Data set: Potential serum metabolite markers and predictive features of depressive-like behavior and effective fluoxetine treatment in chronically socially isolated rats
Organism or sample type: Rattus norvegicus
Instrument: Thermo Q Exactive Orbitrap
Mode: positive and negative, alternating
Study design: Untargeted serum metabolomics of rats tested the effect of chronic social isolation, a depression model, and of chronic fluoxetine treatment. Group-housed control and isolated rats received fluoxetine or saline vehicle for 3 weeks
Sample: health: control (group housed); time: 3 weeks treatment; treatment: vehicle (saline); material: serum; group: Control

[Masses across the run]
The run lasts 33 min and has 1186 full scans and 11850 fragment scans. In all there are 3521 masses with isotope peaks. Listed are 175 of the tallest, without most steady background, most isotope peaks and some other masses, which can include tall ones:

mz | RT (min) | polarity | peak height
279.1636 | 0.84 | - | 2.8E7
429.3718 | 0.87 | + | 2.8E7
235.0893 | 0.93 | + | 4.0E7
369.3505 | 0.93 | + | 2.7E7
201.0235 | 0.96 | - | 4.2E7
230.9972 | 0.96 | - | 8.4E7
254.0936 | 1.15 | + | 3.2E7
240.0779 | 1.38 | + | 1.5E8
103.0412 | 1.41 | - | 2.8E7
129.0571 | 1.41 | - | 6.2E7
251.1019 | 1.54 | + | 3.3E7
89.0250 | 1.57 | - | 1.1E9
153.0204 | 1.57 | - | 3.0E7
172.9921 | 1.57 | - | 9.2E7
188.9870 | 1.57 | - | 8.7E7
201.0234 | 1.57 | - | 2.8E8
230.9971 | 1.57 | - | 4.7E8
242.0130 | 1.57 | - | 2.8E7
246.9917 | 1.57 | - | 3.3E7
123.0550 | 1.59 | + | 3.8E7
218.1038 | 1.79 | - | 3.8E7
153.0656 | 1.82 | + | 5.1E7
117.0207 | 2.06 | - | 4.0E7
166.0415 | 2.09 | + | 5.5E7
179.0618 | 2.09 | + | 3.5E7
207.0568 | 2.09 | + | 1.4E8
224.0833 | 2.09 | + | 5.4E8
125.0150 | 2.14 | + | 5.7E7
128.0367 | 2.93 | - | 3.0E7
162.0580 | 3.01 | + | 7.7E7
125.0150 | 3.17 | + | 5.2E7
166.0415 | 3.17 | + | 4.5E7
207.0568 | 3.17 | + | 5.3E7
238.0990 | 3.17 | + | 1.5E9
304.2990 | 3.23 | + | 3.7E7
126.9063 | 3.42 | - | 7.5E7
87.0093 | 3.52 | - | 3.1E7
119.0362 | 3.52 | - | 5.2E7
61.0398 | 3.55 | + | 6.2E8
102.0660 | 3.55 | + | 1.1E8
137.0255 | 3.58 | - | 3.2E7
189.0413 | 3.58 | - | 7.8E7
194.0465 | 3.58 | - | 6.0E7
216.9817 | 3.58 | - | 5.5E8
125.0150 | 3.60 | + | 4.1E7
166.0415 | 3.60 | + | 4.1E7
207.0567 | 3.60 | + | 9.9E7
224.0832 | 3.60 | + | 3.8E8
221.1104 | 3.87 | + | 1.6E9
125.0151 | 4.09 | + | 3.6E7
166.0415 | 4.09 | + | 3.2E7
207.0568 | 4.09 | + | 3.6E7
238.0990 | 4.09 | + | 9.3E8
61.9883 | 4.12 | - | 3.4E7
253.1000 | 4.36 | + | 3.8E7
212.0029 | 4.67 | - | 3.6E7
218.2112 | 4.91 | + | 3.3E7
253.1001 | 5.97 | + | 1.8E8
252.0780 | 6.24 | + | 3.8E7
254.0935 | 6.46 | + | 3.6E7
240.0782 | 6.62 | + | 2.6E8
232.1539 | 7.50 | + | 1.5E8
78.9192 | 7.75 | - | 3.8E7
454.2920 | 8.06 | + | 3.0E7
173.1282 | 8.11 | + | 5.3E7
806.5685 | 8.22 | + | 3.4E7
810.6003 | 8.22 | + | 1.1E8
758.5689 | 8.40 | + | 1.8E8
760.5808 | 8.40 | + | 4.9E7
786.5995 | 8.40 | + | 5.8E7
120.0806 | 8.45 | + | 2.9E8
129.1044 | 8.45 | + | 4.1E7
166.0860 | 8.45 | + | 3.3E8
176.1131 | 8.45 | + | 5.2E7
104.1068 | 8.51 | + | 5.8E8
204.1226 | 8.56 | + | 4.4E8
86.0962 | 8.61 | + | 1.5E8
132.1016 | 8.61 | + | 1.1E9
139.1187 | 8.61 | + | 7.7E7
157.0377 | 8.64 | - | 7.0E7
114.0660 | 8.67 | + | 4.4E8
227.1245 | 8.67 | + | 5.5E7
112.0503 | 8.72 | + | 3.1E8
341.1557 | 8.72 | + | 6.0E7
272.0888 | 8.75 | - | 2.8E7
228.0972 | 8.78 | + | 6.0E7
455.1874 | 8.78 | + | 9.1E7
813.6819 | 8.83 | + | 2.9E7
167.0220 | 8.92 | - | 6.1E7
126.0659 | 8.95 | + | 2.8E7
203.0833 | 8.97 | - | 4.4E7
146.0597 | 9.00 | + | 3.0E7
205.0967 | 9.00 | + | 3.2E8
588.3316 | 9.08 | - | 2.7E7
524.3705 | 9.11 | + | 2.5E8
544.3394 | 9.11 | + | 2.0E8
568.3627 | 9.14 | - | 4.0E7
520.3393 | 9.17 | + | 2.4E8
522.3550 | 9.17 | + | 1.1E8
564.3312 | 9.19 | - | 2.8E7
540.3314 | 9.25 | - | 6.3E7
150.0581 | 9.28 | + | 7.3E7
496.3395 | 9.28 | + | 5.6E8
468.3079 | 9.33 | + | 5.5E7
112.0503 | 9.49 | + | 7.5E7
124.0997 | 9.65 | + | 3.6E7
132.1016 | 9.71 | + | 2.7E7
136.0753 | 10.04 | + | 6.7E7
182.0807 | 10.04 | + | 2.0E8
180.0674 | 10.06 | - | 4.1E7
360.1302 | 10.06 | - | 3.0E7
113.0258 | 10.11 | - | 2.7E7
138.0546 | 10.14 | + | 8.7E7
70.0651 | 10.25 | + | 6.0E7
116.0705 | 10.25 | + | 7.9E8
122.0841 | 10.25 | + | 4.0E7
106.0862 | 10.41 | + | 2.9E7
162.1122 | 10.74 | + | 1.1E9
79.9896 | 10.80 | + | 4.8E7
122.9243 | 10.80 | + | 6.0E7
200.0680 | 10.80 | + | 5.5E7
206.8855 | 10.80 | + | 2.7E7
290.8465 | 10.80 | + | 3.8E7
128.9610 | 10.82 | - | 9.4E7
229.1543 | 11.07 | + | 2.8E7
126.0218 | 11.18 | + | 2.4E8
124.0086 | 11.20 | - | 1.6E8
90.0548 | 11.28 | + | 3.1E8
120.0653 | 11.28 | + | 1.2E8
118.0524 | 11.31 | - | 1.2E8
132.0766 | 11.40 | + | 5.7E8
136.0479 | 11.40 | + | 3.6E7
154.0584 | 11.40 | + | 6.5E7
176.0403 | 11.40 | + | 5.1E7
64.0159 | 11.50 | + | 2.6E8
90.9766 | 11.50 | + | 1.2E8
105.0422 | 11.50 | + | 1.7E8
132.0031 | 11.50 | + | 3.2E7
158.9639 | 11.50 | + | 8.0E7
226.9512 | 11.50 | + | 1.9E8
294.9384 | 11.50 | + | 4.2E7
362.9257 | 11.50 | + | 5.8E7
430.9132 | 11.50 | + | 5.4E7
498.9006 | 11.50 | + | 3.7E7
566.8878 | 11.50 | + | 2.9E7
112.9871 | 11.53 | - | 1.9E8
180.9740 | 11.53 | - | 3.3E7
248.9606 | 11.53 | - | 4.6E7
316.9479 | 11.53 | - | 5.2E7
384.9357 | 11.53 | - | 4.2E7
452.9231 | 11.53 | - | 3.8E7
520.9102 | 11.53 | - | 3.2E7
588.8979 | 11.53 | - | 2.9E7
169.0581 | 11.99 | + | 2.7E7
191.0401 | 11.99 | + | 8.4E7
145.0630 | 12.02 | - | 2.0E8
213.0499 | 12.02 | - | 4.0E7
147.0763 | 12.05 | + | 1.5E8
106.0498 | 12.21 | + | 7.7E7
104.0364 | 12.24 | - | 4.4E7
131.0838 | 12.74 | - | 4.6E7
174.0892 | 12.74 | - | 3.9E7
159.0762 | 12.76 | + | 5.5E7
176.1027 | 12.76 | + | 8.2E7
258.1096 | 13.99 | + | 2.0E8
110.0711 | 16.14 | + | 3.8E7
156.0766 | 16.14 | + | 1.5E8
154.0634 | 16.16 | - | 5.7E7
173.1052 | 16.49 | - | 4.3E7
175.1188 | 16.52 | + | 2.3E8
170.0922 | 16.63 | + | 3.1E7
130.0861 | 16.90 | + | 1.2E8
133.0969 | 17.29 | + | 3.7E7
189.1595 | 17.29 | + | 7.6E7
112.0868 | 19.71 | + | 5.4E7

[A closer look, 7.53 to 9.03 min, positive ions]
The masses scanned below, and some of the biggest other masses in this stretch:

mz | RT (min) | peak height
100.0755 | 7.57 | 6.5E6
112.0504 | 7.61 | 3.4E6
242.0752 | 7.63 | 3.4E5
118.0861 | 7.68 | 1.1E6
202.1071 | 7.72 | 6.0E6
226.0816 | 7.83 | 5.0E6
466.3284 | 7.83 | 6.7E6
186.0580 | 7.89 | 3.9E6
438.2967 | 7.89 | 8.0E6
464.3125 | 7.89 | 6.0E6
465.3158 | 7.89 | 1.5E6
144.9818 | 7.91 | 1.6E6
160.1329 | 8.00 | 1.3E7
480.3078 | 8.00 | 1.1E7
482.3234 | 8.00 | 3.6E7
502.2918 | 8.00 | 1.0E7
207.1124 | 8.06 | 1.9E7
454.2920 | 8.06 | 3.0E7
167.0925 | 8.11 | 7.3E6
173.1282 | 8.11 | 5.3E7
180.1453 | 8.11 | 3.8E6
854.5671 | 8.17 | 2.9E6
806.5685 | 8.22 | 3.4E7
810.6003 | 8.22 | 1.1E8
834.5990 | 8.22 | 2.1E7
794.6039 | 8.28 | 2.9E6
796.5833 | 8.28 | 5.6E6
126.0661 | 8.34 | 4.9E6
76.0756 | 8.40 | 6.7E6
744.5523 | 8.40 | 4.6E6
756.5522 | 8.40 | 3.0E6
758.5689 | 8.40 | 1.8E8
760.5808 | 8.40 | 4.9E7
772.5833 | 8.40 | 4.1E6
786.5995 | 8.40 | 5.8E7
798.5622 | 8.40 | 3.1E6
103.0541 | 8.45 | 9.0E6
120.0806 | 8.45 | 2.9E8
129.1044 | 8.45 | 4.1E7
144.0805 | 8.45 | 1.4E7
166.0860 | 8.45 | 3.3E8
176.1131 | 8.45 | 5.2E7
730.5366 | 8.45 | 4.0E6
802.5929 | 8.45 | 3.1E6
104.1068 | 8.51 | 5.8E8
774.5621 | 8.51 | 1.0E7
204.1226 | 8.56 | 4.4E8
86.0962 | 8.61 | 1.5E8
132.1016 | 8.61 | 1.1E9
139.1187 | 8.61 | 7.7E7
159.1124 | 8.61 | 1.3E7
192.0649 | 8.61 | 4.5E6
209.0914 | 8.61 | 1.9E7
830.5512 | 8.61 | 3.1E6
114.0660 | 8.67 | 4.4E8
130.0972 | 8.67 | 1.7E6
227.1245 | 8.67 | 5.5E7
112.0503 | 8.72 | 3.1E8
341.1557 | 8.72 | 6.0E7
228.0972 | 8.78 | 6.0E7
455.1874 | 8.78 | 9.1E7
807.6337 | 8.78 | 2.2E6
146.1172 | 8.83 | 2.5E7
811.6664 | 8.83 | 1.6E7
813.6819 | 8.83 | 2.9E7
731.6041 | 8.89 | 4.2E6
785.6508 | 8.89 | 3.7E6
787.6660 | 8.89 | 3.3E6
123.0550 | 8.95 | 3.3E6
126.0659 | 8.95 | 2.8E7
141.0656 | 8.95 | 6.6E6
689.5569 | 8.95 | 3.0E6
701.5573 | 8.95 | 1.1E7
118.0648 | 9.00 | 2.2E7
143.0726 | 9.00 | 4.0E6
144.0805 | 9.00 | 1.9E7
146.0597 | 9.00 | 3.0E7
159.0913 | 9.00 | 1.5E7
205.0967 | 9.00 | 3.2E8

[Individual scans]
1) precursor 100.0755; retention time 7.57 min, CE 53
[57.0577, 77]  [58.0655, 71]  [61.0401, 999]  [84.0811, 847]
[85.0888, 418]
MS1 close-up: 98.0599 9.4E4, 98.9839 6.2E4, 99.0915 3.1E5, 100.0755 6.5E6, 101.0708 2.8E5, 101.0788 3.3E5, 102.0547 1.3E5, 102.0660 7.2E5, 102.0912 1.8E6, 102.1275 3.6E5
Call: Best ion formula, uncertain: C5H10NO+. Some main peaks are unassigned, so the spectrum may be mixed.

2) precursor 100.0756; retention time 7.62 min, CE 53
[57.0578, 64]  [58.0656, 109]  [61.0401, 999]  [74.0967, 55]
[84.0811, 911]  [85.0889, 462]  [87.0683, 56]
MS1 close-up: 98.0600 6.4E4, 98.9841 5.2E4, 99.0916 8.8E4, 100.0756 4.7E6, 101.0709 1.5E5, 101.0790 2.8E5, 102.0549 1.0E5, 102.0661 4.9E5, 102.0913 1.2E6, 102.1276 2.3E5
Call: Best ion formula, uncertain: C5H10NO+. May be an in-source fragment. Some main peaks are unassigned, so the spectrum may be mixed.

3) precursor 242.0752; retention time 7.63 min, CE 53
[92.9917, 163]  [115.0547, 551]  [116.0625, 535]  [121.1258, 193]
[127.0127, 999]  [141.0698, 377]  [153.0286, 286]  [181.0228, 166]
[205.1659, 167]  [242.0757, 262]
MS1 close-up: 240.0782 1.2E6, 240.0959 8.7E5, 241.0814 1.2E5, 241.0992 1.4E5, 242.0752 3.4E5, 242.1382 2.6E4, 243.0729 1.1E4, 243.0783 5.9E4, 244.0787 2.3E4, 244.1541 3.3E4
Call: Composition C12H15ClNO2+; not identified further. The selected precursor is its M+2 isotope peak.

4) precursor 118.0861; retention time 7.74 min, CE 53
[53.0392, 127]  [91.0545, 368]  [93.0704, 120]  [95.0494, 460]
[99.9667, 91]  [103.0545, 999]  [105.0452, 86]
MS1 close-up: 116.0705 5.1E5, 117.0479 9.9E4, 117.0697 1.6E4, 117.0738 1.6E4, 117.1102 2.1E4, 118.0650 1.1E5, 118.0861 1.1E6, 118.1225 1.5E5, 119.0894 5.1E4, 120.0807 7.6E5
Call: Composition C5H12NO2+; not identified further. Some main peaks are unassigned, so the spectrum may be mixed.

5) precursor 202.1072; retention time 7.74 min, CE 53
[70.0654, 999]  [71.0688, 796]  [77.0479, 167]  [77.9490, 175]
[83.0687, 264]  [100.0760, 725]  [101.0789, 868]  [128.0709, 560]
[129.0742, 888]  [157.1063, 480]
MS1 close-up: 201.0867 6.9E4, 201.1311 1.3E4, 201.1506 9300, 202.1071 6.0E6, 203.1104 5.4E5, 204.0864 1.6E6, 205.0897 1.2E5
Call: Peaks explained: 128.0709 C6H10NO2+, 100.0760 C5H10NO+, 70.0654 C4H8N+. Ion C9H16NO4+, likely [M+H]+ of C9H15NO4; structure open.

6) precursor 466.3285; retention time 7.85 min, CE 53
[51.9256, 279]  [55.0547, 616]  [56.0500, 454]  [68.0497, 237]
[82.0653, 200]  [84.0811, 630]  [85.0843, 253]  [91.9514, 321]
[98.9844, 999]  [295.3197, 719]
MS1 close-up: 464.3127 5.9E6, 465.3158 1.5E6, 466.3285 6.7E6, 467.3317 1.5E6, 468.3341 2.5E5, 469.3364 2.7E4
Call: Likely the lipid LPE O-18:1 (C23H48NO6P, [M+H]+). A better scan would help confirm this. Confidence 0.74.

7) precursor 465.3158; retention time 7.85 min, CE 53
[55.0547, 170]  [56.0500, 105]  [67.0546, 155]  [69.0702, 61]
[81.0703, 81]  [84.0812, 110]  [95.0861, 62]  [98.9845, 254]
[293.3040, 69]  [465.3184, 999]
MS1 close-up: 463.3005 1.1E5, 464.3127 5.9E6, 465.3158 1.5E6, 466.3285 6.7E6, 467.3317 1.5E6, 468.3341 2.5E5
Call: Unassigned.

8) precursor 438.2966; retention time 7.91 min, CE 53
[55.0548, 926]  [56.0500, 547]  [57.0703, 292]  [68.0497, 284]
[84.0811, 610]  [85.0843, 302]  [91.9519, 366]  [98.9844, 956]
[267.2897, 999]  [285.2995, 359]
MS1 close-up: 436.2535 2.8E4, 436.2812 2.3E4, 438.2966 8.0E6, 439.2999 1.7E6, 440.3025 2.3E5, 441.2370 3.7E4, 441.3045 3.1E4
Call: Composition C21H45NO6P+; not identified further. Confidence 0.97. Likely class: Glycerophospholipids. A better scan would help confirm this.

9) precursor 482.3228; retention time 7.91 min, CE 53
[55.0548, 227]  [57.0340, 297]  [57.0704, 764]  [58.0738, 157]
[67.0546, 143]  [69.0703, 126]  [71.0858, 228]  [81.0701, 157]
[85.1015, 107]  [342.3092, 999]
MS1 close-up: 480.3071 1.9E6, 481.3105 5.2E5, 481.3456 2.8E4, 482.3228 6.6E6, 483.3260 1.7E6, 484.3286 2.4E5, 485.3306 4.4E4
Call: Peaks explained: 71.0858 C5H11+, 57.0704 C4H9+, 57.0340 C3H5O+. Composition C23H49NO7P+; not identified further. Confidence 0.97. Likely class: Glycerophospholipids.

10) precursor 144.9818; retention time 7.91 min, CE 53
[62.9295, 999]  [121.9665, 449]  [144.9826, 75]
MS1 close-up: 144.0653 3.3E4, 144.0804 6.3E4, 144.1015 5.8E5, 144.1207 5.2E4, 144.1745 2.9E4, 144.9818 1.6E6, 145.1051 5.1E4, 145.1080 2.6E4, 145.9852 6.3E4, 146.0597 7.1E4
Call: Reads as inorganic or metal-containing ion. Confidence 0.80.

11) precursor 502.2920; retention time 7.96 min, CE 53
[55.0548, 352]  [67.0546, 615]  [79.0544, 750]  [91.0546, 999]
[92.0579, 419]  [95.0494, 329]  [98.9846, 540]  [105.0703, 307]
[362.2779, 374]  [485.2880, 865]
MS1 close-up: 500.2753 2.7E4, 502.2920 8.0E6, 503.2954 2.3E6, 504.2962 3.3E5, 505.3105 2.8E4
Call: Not annotated.

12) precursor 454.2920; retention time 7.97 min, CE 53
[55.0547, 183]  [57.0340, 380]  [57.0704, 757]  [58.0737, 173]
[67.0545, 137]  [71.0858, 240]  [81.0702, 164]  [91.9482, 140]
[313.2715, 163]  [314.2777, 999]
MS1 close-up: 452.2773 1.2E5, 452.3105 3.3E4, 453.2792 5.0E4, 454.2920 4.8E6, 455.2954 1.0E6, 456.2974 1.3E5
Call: Assigned ions: 71.0858 C5H11+, 57.0704 C4H9+, 57.0340 C3H5O+, 55.0547 C4H7+. Best ion formula, uncertain: C21H45NO7P+. Confidence 0.76. Likely class: Glycerophospholipids.

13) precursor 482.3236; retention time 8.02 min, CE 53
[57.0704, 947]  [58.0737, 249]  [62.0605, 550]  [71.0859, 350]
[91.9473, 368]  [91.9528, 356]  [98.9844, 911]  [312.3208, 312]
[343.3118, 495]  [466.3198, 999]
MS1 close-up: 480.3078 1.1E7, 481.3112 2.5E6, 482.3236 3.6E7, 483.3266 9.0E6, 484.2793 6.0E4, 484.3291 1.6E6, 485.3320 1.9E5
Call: Composition C23H49NO7P+; not identified further. Confidence 0.95. Likely class: Glycerophospholipids. A better scan would help confirm this.

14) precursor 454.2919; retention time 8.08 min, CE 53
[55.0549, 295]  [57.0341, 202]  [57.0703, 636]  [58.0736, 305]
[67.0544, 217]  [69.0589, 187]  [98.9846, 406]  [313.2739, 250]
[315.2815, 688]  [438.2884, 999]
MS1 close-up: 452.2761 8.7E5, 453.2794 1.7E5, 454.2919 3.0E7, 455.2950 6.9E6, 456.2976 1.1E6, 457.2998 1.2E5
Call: Fragments: 98.9846 H4O4P+, 57.0703 C4H9+. Composition C21H45NO7P+; not identified further. Confidence 0.98.

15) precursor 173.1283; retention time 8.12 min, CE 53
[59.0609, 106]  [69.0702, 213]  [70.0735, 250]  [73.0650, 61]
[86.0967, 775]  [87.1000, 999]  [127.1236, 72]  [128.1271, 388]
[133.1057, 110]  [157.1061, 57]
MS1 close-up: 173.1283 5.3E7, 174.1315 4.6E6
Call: Peaks explained: 86.0967 C5H12N+, 69.0702 C5H9+. Ion C8H17N2O2+, likely [M+H]+ of C8H16N2O2; structure open. Some main peaks are unassigned, so the spectrum may be mixed.

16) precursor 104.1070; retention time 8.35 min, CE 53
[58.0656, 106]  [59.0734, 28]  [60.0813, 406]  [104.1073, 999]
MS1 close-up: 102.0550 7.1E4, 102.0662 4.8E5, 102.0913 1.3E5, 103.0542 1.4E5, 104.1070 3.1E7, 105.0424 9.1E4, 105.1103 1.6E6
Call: Peaks explained: 60.0813 C3H10N+, 58.0656 C3H8N+. Tentatively Choline, C[N+](C)(C)CCO or a related isomer (C5H14NO, [M]+). Confidence 0.62. Likely class: Organonitrogen compounds.
Candidates for C5H14NO [M]+, with the chance of each:
  Choline, C[N+](C)(C)CCO 0.47
  not listed 0.53

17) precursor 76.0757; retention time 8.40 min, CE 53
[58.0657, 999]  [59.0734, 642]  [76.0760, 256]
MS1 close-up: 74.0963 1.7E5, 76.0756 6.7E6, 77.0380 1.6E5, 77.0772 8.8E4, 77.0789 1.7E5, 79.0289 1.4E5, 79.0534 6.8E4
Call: [M+H]+ of C3H9NO, probably Trimethylamine N-oxide, C[N+](C)(C)[O-]. Confidence 0.90. Likely class: Organonitrogen compounds.
Candidates for C3H9NO [M+H]+, with the chance of each:
  Trimethylamine N-oxide, C[N+](C)(C)[O-] 0.90
  not listed 0.10

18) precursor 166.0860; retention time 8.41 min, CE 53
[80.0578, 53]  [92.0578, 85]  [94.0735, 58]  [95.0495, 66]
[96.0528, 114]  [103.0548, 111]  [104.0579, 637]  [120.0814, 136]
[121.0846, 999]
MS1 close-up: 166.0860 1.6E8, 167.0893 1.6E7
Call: Assigned product ions: 120.0814 C8H10N+, 103.0548 C8H7+, 95.0495 C6H7O+. Composition C9H12NO2+; not identified further. Some main peaks are unassigned, so the spectrum may be mixed.

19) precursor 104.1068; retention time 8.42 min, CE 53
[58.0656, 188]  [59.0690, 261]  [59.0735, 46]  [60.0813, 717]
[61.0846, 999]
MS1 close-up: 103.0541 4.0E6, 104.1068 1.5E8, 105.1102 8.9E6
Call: Peaks explained: 60.0813 C3H10N+, 58.0656 C3H8N+. [M]+ of C5H14NO: Choline, C[N+](C)(C)CCO. Some main peaks are unassigned, so the spectrum may be mixed.

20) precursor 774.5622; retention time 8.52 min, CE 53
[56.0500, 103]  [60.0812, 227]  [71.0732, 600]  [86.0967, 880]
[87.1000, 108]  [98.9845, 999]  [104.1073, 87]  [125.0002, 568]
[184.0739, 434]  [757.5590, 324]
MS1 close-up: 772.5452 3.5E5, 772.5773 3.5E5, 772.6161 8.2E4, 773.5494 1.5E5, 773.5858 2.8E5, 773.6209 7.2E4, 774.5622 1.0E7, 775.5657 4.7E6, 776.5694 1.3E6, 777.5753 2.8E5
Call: Tentatively the lipid PC 34:2;O (C42H80NO9P, [M+H]+). Confidence 0.57.

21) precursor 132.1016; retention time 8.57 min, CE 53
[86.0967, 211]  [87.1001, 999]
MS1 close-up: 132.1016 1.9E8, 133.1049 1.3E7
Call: Composition C6H14NO2+; not identified further. Some main peaks are unassigned, so the spectrum may be mixed.

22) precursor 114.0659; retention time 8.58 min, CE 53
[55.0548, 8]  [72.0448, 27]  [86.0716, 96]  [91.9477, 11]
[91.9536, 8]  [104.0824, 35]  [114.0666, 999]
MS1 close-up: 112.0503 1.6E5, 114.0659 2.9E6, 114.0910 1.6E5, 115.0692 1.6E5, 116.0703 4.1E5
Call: Peaks explained: 86.0716 C3H8N3+, 72.0448 C3H6NO+. [M+H]+ of C4H7N3O, probably Creatinine, CN1CC(=O)NC1=N. Confidence 0.71.
Candidates, with the chance of each:
  Creatinine, CN1CC(=O)NC1=N as [M+H]+ 0.71
  Creatine, CN(CC(=O)O)C(=N)N as [M+H-H2O]+ 0.05
  not listed 0.24

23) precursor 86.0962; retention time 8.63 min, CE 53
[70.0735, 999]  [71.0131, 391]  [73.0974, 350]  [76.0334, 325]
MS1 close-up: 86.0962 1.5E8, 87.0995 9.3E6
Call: Appears at about the same time as scan 21, whose fragments include this mass, so it may be a piece broken off in the ion source. From this scan alone: Best ion formula, uncertain: C5H12N+. Some main peaks are unassigned, so the spectrum may be mixed.

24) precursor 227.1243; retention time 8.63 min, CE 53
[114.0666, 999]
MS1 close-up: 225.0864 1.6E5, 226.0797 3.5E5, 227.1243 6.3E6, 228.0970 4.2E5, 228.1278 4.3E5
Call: Elutes with scan 22, and the two masses fit one molecule, C4H7N3O, as [M+H]+ there and [2M+H]+ here. That would make the ion C8H15N6O2+.

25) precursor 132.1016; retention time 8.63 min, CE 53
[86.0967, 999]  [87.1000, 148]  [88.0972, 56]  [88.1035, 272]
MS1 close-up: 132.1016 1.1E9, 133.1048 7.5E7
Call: Tentatively Isoleucine, CCC(C)C(N)C(=O)O or a related isomer (C6H13NO2, [M+H]+). Confidence 0.58. Likely class: Carboxylic acids and derivatives.

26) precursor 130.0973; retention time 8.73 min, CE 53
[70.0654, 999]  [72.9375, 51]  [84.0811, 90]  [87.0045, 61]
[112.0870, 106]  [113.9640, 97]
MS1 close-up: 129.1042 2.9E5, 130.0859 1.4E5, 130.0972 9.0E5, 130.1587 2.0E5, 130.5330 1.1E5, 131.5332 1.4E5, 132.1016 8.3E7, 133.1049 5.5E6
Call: Fragment formulas: 112.0870 C5H10N3+, 70.0654 C4H8N+. Ion C5H12N3O+, likely [M+H]+ of C5H11N3O; structure open. Confidence 0.86.
Candidates for C5H11N3O [M+H]+, with the chance of each:
  4-guanidinobutanal, N=C(N)NCCCC=O 0.30
  2-hydroxypyrrolidine-1-carboximidamide, N=C(N)N1CCCC1O 0.15
  not listed 0.55

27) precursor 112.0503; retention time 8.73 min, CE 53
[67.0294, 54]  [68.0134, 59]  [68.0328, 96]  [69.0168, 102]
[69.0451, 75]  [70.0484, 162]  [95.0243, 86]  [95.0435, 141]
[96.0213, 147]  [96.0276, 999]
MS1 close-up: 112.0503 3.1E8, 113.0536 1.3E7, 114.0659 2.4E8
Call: Assigned product ions: 95.0243 C4H3N2O+, 69.0451 C3H5N2+, 68.0134 C3H2NO+. Composition C4H6N3O+; not identified further. May be an in-source fragment. Some main peaks are unassigned, so the spectrum may be mixed.

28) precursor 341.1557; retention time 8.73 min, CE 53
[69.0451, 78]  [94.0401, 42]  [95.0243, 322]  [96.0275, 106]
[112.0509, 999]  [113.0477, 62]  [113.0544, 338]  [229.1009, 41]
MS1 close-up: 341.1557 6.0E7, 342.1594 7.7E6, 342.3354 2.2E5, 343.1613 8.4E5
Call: Unknown.

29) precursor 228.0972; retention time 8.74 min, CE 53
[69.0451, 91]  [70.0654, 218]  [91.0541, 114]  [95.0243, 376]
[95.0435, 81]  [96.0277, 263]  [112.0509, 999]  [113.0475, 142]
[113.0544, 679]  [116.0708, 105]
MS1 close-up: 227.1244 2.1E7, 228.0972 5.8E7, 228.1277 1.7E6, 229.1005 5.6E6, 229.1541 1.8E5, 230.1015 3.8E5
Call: Fragments: 112.0509 C4H6N3O+, 95.0243 C4H3N2O+, 91.0541 C7H7+, 70.0654 C4H8N+. Tentatively Deoxycytidine, N=c1ccn(C2CC(O)C(CO)O2)c(O)n1 (C9H13N3O4, [M+H]+). Confidence 0.59.
Candidates for C9H13N3O4 [M+H]+, with the chance of each:
  Deoxycytidine, N=c1ccn(C2CC(O)C(CO)O2)c(O)n1 0.59
  Pentopyranine-C, N=c1ccn(C2OCC(O)CC2O)c(O)n1 0.04
  CC1OC(n2ccc(N)nc2=O)C(O)C1O 0.04
  not listed 0.33

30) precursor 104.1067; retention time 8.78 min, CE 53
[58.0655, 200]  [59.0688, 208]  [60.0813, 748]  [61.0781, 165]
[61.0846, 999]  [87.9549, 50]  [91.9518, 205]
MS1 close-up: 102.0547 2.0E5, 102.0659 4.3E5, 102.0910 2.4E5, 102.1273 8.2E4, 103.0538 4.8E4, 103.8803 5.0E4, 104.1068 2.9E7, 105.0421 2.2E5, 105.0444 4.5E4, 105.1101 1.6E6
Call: Assigned product ions: 60.0813 C3H10N+, 58.0655 C3H8N+. Composition C5H14NO+; not identified further. Some main peaks are unassigned, so the spectrum may be mixed.

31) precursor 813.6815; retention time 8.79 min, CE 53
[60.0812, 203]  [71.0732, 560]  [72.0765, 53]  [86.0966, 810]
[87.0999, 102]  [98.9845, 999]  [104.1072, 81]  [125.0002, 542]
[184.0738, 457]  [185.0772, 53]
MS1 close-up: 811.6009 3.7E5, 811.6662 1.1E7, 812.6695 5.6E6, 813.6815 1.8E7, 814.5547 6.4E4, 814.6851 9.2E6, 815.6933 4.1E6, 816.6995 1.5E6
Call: [M+H]+ of SM 42:2;O2, C47H93N2O6P. A better scan would help confirm this. Confidence 0.93.

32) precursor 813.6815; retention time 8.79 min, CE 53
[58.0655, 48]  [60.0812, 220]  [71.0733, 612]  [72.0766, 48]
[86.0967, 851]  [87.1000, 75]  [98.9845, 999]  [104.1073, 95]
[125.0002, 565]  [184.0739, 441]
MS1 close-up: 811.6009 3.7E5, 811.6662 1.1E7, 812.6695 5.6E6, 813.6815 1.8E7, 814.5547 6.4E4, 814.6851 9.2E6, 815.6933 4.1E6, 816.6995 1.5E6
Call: [M+H]+ of SM 42:2;O2, C47H93N2O6P. A better scan would help confirm this. Confidence 0.93.

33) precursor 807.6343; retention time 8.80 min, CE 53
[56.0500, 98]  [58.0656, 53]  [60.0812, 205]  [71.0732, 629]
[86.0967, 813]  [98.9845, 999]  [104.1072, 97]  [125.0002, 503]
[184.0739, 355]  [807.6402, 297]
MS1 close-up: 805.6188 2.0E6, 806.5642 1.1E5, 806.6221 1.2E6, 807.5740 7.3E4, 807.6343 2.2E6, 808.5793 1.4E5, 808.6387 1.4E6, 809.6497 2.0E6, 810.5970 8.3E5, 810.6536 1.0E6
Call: Best ion formula, uncertain: C45H89N2NaO6P+. This ion alone may not settle the call. Confidence 0.85.

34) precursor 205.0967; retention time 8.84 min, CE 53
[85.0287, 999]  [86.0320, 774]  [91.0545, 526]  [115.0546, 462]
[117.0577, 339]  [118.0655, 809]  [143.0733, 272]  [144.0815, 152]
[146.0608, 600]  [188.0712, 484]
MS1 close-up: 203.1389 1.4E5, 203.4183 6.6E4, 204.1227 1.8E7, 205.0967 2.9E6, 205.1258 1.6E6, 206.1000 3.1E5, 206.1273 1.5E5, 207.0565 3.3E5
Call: Peaks explained: 146.0608 C9H8NO+, 118.0655 C8H8N+, 91.0545 C7H7+, 85.0287 C4H5O2+. [M+H]+ of C11H12N2O2, probably Tryptophan, NC(Cc1c[nH]c2ccccc12)C(=O)O. Confidence 0.82.
Candidates for C11H12N2O2 [M+H]+, with the chance of each:
  Tryptophan, NC(Cc1c[nH]c2ccccc12)C(=O)O 0.82
  not listed 0.18

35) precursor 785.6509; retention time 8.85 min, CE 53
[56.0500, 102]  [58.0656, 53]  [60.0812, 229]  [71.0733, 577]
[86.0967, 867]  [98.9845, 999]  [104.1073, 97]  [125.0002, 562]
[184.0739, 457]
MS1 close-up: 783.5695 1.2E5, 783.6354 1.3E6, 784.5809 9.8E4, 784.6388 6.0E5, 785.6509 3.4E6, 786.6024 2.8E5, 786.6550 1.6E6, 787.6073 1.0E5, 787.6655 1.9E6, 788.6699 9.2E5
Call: Likely the lipid SM 40:2;O2 (C45H90N2O6P, [M]+). Confidence 0.88.

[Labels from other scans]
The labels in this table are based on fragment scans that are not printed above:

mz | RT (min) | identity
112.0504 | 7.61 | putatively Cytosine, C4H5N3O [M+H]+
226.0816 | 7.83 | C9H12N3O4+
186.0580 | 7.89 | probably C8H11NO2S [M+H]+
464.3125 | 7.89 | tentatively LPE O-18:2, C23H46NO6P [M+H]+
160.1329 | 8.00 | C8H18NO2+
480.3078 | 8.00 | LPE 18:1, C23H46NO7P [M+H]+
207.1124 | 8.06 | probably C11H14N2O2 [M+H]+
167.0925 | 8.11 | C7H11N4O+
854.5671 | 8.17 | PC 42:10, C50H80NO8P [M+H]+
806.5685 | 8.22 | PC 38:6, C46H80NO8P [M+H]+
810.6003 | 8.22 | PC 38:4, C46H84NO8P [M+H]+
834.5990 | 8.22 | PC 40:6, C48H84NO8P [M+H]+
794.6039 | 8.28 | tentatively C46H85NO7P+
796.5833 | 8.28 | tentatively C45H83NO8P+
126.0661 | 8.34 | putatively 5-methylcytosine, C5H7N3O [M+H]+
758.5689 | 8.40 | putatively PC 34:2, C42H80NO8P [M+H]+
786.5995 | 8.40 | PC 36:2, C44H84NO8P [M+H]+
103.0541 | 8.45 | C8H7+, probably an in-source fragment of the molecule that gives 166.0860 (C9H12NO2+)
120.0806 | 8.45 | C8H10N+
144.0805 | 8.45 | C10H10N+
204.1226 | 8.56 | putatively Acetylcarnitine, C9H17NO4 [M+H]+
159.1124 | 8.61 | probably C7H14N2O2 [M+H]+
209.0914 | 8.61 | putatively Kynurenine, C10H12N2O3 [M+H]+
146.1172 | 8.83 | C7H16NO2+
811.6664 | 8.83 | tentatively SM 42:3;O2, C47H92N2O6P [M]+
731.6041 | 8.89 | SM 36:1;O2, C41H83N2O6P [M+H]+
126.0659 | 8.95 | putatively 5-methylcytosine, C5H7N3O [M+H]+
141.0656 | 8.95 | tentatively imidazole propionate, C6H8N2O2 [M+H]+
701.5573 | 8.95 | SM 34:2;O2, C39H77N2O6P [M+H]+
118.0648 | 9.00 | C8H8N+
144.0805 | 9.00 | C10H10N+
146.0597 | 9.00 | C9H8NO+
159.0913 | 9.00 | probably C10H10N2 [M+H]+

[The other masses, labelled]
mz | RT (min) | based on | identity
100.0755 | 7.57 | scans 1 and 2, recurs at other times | tentatively C5H10NO+ (the spectrum may be mixed) (perhaps background, or a peak's tail)
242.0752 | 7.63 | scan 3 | perhaps an isotope peak of C12H15ClNO2+
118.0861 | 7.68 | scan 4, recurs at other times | probably C5H12NO2+ (the spectrum may be mixed) (perhaps background, or a peak's tail)
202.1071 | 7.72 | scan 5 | probably C9H15NO4 [M+H]+
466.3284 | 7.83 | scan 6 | likely LPE O-18:1, C23H48NO6P [M+H]+
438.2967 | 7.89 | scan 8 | probably C21H45NO6P+
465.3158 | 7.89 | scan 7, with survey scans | probably an isotope peak of 464.3125
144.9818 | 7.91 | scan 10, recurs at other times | probably an inorganic or metal-containing ion (perhaps background, or a peak's tail)
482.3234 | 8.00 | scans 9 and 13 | C23H49NO7P+
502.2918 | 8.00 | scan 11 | unknown
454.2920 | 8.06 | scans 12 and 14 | tentatively C21H45NO7P+
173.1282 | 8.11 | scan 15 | probably C8H16N2O2 [M+H]+ (the spectrum may be mixed)
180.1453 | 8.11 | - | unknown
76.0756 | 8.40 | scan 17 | likely Trimethylamine N-oxide, C3H9NO [M+H]+
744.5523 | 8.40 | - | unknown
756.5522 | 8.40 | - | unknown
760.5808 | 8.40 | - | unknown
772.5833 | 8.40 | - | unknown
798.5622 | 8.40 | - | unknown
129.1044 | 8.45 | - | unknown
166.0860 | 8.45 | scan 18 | probably C9H12NO2+ (the spectrum may be mixed)
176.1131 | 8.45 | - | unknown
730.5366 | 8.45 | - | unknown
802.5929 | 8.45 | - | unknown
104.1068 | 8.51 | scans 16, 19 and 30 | likely Choline, C5H14NO [M]+ (the spectrum may be mixed)
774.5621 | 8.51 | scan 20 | tentatively PC 34:2;O, C42H80NO9P [M+H]+
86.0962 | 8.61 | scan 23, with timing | C5H12N+, probably an in-source fragment of the molecule that gives 132.1016 (tentatively Isoleucine or an isomer)
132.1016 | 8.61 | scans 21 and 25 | tentatively Isoleucine or an isomer, C6H13NO2 [M+H]+
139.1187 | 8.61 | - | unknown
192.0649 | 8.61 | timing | probably [M+H-NH3]+ of the molecule that gives 209.0914 (putatively Kynurenine)
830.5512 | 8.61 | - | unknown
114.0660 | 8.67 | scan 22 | likely Creatinine, C4H7N3O [M+H]+
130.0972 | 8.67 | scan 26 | probably C5H11N3O [M+H]+
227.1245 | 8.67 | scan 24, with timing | probably [2M+H]+ of the molecule that gives 114.0660 (likely Creatinine)
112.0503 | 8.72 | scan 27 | probably C4H6N3O+ (the spectrum may be mixed)
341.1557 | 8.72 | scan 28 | unknown
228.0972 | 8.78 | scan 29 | tentatively Deoxycytidine, C9H13N3O4 [M+H]+
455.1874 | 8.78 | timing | probably [2M+H]+ of the molecule that gives 228.0972 (tentatively Deoxycytidine)
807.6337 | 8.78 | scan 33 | tentatively C45H89N2NaO6P+
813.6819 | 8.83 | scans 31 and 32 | likely SM 42:2;O2, C47H93N2O6P [M+H]+
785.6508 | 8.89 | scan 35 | likely SM 40:2;O2, C45H90N2O6P [M]+
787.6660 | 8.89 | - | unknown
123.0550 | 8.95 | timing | probably [M+H-H2O]+ of the molecule that gives 141.0656 (tentatively imidazole propionate)
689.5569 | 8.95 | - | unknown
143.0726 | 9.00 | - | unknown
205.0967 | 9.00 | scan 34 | likely Tryptophan, C11H12N2O2 [M+H]+

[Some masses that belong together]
- At 8.61 min, 2 masses probably come from one molecule, putatively Kynurenine (C10H12N2O3): 209.0914 [M+H]+ and 192.0649 [M+H-NH3]+.
- At 8.61 min, 2 masses probably come from one molecule, tentatively Isoleucine or an isomer (C6H13NO2): 132.1016 [M+H]+ and 86.0962 fragment.
- At 8.67 min, 2 masses probably come from one molecule, likely Creatinine (C4H7N3O): 114.0660 [M+H]+ and 227.1245 [2M+H]+.
- At 8.78 min, 2 masses probably come from one molecule, tentatively Deoxycytidine (C9H13N3O4): 228.0972 [M+H]+ and 455.1874 [2M+H]+.
- At 8.95 min, 2 masses probably come from one molecule, tentatively imidazole propionate (C6H8N2O2): 141.0656 [M+H]+ and 123.0550 [M+H-H2O]+.